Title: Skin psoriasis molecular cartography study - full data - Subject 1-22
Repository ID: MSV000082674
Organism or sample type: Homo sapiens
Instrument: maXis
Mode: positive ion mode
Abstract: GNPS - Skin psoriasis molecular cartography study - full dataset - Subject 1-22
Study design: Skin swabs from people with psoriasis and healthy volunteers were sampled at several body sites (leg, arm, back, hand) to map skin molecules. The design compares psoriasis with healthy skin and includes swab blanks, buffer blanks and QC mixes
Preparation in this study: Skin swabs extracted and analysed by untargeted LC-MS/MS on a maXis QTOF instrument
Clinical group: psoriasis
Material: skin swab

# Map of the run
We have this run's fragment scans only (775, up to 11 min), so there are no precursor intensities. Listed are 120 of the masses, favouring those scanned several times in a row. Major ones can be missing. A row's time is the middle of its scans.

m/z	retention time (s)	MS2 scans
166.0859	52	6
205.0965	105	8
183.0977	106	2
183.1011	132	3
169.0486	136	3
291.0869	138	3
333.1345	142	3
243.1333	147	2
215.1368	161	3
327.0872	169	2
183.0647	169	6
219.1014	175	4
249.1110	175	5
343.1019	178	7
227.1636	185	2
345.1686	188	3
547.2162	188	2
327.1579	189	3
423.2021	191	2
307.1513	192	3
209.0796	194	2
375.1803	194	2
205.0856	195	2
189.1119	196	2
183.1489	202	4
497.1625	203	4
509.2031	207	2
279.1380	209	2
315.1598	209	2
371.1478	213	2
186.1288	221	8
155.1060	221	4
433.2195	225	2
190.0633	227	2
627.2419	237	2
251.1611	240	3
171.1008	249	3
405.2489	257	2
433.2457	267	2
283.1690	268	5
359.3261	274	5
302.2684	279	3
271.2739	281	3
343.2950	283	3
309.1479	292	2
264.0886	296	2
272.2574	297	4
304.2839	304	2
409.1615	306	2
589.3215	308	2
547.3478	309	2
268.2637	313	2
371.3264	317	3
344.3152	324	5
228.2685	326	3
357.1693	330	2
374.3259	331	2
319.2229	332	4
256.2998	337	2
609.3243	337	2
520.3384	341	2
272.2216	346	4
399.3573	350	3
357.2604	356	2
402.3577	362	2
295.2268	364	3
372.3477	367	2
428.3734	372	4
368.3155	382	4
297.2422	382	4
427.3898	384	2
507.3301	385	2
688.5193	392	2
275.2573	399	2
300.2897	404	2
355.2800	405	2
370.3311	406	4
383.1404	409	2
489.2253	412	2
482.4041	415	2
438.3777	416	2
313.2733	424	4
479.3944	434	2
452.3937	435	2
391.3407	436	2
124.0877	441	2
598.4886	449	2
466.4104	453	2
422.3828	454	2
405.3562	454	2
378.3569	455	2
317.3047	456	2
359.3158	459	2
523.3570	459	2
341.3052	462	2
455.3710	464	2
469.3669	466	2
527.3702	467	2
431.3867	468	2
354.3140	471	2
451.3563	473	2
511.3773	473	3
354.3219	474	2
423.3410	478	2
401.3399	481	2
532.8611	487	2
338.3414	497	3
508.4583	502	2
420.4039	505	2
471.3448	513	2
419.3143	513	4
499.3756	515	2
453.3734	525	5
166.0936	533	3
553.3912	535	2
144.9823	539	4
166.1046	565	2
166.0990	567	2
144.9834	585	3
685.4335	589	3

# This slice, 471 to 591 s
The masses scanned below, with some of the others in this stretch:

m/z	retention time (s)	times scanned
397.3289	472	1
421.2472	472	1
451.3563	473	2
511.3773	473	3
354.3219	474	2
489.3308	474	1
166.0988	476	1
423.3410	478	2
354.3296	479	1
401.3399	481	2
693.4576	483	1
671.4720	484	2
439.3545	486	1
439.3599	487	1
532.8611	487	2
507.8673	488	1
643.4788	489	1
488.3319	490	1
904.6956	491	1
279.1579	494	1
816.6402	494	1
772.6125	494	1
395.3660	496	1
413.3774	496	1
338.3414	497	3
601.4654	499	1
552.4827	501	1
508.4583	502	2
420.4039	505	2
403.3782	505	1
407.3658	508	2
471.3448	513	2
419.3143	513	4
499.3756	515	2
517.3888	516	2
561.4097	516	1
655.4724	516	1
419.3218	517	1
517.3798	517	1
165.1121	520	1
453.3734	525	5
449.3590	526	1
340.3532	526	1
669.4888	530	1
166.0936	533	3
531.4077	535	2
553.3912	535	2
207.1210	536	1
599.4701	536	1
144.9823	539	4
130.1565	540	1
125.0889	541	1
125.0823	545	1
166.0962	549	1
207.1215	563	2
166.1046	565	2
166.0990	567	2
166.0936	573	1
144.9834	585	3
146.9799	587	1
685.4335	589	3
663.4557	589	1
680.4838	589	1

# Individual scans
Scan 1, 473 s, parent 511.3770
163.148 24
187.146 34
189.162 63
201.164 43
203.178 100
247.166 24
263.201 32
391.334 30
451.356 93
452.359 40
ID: Ion formula C33H51O4+; adduct and structure open. Class: Prenol lipids.

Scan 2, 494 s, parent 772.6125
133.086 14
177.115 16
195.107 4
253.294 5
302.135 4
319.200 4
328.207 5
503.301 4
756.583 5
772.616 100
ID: Fragment formulas: 756.583 C39H82NO12+, 133.086 C6H13O3+. Best ion formula, uncertain: C40H86NO12+.

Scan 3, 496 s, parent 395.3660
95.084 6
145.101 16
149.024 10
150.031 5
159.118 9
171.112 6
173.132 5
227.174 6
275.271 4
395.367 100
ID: Fragment formulas: 275.271 C20H35+, 173.132 C13H17+, 145.101 C11H13+. Best ion formula, uncertain: C29H47+.

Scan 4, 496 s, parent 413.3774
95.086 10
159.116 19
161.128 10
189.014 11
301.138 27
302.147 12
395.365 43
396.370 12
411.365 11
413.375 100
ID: Neutral losses: H2O to 395.365. Peaks explained: 395.365 C29H47+, 159.116 C12H15+, 95.086 C7H11+. Ion formula C29H49O+; adduct and structure open.

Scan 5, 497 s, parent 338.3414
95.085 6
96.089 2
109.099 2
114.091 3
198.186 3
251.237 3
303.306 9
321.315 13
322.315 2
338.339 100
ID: Neutral losses: NH3 to 321.315. Peaks explained: 321.315 C22H41O+, 303.306 C22H39+. C22H44NO+; most likely C22H43NO as [M+H]+. No structure assigned.

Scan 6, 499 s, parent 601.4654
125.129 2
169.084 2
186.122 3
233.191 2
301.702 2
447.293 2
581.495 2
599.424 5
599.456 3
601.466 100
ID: Best ion formula, uncertain: C32H66NaO8+. Another ion of the same compound would help confirm this.

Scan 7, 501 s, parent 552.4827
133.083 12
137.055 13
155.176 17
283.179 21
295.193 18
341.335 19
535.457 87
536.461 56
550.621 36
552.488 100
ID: Neutral losses: NH3 to 535.457. No formula scored well. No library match.

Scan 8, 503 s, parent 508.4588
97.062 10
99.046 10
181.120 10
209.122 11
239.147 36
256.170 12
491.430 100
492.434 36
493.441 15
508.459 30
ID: Neutral losses: NH3 to 491.430. C28H62NO6+; most likely C28H58O6 as [M+NH4]+. No structure assigned. Class: Organooxygen compounds. This scan alone may not settle the call.
Structure candidates for C28H58O6 [M+NH4]+, most likely first: 2-[2-[2-[2-(2-octadecoxyethoxy)ethoxy]ethoxy]ethoxy]ethanol, CCCCCCCCCCCCCCCCCCOCCOCCOCCOCCOCCO 36%; other 64%

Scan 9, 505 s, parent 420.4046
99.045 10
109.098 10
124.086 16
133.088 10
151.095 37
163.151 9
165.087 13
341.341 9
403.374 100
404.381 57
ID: Best ion formula, uncertain: C24H54NO4+. This scan alone may not settle the call. Much of the strong signal is not assigned to this ion.

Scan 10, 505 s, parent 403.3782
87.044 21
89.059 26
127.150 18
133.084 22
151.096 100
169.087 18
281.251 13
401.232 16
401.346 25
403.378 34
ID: Assigned product ions: 151.096 C6H15O4+, 87.044 C4H7O2+. Best ion formula, uncertain: C24H51O4+.
Structure candidates for C24H50O4 [M+H]+, most likely first: 2-[2-(2-octadecoxyethoxy)ethoxy]ethanol, CCCCCCCCCCCCCCCCCCOCCOCCOCCO 46%; other 54%

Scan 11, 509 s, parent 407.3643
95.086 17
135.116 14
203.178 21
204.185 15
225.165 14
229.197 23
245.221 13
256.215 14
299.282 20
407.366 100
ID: Best ion formula, uncertain: C30H47+. This scan alone may not settle the call.

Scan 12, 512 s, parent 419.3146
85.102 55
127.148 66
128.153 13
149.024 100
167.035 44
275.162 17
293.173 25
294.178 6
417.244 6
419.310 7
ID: Tentatively Diisononyl phthalate, CC(C)CCCCCCOC(=O)c1ccccc1C(=O)OCCCCCCC(C)C or a related isomer (C26H42O4, [M+H]+). Class: Benzene and substituted derivatives.
Structure candidates for C26H42O4 [M+H]+, most likely first: Diisononyl phthalate, CC(C)CCCCCCOC(=O)c1ccccc1C(=O)OCCCCCCC(C)C 42%; Bis(3,5,5-trimethylhexyl) phthalate, CC(CCOC(=O)c1ccccc1C(=O)OCCC(C)CC(C)(C)C)CC(C)(C)C 6%; Di(2,6-dimethyl-4-heptyl) phthalate, CC(C)CC(CC(C)C)OC(=O)c1ccccc1C(=O)OC(CC(C)C)CC(C)C 3%; bis(4,6-dimethylheptyl) benzene-1,2-dicarboxylate, CC(C)CC(C)CCCOC(=O)c1ccccc1C(=O)OCCCC(C)CC(C)C 3%; other 46%

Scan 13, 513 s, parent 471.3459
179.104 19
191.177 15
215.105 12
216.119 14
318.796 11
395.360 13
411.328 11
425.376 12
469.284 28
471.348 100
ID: Assigned ions: 411.328 C28H43O2+, 215.105 C14H15O2+. Best ion formula, uncertain: C30H47O4+.

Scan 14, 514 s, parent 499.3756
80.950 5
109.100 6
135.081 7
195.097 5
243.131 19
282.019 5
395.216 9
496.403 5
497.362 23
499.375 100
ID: Fragment formulas: 135.081 C9H11O+, 109.100 C8H13+. Best ion formula, uncertain: C30H52NaO4+.

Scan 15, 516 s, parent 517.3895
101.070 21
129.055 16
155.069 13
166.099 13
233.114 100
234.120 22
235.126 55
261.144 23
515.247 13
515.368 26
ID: By mass alone: 129.055 C6H9O3+, 101.070 C4H9N2O+. No formula scored well. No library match.

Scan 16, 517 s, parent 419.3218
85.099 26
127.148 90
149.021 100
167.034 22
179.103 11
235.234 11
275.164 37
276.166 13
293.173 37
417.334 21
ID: By mass alone: 127.148 C9H19+. No formula scored well. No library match.

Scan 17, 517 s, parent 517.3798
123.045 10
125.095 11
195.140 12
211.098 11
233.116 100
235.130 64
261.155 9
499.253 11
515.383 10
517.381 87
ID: By mass alone: 123.045 C7H7O2+. No formula scored well. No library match.

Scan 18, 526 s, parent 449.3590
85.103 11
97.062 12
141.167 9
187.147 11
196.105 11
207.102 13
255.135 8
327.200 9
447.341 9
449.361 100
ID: Best ion formula, uncertain: C26H50NaO4+.

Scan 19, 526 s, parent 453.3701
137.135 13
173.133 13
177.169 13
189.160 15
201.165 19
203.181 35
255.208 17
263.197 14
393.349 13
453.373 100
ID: Neutral losses: C2H4O2 to 393.349. Fragments: 393.349 C29H45+, 201.165 C15H21+, 173.133 C13H17+. Best ion formula, uncertain: C31H49O2+.

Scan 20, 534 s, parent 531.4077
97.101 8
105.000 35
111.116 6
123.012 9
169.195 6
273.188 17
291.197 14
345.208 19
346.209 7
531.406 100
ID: Fragment formulas: 345.208 C18H33O4S+, 273.188 C15H29O2S+, 105.000 C3H5O2S+. Level 3: C30H58O5S | [M+H]+ | CCCCCCCCCCCCOC(=O)CCSCCC(=O)OCCCCCCC(O)CCCCC or isomer Branching and double-bond position are not determined by this spectrum. Compound class: Organic acids and derivatives > Carboxylic acids and derivatives.

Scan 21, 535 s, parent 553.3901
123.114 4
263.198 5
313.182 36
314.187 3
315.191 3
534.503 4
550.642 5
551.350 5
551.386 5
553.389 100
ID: Elutes with scan 20, and the two masses fit one molecule, C30H58O5S, as [M+H]+ there and [M+Na]+ here. Without that clue: Tentatively vitamin e succinate, Cc1c(C)c2c(c(C)c1OC(=O)CCC(=O)O)CCC(C)(CCCC(C)CCCC(C)CCCC(C)C)O2 or a related isomer (C33H54O5, [M+Na]+). This scan alone may not settle the call.

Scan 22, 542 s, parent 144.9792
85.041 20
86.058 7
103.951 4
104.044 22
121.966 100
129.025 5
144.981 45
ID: Reads as inorganic or metal-containing ion.

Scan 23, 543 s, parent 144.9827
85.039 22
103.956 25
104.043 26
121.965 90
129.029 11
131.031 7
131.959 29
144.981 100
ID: Reads as inorganic or metal-containing ion.

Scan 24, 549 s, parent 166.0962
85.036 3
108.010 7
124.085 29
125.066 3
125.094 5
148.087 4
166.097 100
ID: Neutral losses: H2O to 148.087, C2H2O to 124.085. No formula scored well. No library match.

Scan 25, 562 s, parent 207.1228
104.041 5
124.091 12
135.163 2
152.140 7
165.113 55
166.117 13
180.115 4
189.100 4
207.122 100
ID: Neutral losses: C2H2O to 165.113. C10H15N4O+; most likely C10H14N4O as [M+H]+. No structure assigned. This scan alone may not settle the call.

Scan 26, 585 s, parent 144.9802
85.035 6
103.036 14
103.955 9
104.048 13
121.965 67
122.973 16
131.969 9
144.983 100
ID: Best ion formula, uncertain: C2H7ClO3P+. This scan alone may not settle the call. Much of the strong signal is not assigned to this ion.

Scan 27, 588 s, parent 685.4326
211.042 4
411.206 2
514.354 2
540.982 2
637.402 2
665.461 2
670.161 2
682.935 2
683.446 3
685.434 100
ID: Best ion formula, uncertain: C42H63NaO4P+. Another ion of the same compound would help confirm this.

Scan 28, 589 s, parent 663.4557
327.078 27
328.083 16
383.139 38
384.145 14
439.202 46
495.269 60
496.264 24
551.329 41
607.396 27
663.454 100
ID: Neutral losses: C4H8 to 607.396. Fragment formulas: 551.329 C34H48O4P+, 439.202 C26H32O4P+, 383.139 C22H24O4P+. [M+H]+ of C42H63O4P, probably Tris(2,4-di-tert-butylphenyl)phosphate, CC(C)(C)c1ccc(OP(=O)(Oc2ccc(C(C)(C)C)cc2C(C)(C)C)Oc2ccc(C(C)(C)C)cc2C(C)(C)C)c(C(C)(C)C)c1. Class: Organic phosphoric acids and derivatives.
Structure candidates for C42H63O4P [M+H]+, most likely first: Tris(2,4-di-tert-butylphenyl)phosphate, CC(C)(C)c1ccc(OP(=O)(Oc2ccc(C(C)(C)C)cc2C(C)(C)C)Oc2ccc(C(C)(C)C)cc2C(C)(C)C)c(C(C)(C)C)c1 80%; other 20%

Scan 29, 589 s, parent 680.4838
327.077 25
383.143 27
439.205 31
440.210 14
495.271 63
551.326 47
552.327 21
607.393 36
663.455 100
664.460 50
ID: Elutes with scan 28, and together they fit one molecule, C42H63O4P, as [M+H]+ there and [M+NH4]+ here. The ion is then C42H67NO4P+.

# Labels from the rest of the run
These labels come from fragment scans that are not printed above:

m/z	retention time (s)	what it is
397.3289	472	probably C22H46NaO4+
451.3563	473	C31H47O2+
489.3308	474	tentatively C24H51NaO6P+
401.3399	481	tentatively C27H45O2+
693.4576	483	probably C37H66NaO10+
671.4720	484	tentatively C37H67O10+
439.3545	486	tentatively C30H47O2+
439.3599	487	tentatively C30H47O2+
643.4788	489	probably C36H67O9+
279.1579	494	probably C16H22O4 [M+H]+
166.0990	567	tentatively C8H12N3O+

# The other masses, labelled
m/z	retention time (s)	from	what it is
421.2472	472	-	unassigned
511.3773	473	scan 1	C33H51O4+
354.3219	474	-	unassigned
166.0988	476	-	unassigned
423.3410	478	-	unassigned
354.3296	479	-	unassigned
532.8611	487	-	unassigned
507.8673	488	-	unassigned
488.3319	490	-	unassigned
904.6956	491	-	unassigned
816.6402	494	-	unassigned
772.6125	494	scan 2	tentatively C40H86NO12+
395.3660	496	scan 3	tentatively C29H47+
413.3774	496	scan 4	probably C29H49O+
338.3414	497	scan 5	probably C22H43NO [M+H]+
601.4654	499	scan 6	tentatively C32H66NaO8+
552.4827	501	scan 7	unassigned
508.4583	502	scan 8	probably C28H58O6 [M+NH4]+
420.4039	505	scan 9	tentatively C24H54NO4+ (the spectrum may be mixed)
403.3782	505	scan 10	tentatively C24H51O4+
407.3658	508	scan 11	tentatively C30H47+
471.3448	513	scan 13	tentatively C30H47O4+
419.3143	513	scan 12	tentatively Diisononyl phthalate or an isomer, C26H42O4 [M+H]+, usually a lab contaminant
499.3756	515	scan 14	tentatively C30H52NaO4+
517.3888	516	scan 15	unassigned
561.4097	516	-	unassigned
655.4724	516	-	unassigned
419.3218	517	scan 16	unassigned
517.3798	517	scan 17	unassigned
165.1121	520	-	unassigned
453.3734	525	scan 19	tentatively C31H49O2+
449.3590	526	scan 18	tentatively C26H50NaO4+
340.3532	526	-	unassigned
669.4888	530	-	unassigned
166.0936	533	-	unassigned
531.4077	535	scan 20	tentatively CCCCCCCCCCCCOC(=O)CCSCCC(=O)OCCCCCCC(O)CCCCC or an isomer, C30H58O5S [M+H]+, usually a lab contaminant
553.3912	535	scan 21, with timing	tentatively vitamin e succinate or an isomer, C33H54O5 [M+Na]+, though it may just be [M+Na]+ of the molecule that gives 531.4077 (tentatively CCCCCCCCCCCCOC(=O)CCSCCC(=O)OCCCCCCC(O)CCCCC or an isomer), usually a lab contaminant
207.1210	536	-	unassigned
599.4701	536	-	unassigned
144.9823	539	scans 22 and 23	probably an inorganic or metal-containing ion
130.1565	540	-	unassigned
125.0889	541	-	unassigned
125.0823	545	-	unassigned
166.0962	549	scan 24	unassigned
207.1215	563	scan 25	probably C10H14N4O [M+H]+
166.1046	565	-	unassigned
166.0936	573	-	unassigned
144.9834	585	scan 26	tentatively C2H7ClO3P+ (the spectrum may be mixed)
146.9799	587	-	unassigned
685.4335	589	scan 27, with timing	probably [M+Na]+ of the molecule that gives 663.4557 (likely Tris(2,4-di-tert-butylphenyl)phosphate), usually a lab contaminant
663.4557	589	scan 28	likely Tris(2,4-di-tert-butylphenyl)phosphate, C42H63O4P [M+H]+, usually a lab contaminant
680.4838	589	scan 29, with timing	probably [M+NH4]+ of the molecule that gives 663.4557 (likely Tris(2,4-di-tert-butylphenyl)phosphate), usually a lab contaminant

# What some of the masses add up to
- At 589 s, 3 masses probably come from one molecule, likely Tris(2,4-di-tert-butylphenyl)phosphate (C42H63O4P), usually a lab contaminant: 663.4557 [M+H]+, 685.4335 [M+Na]+ and 680.4838 [M+NH4]+.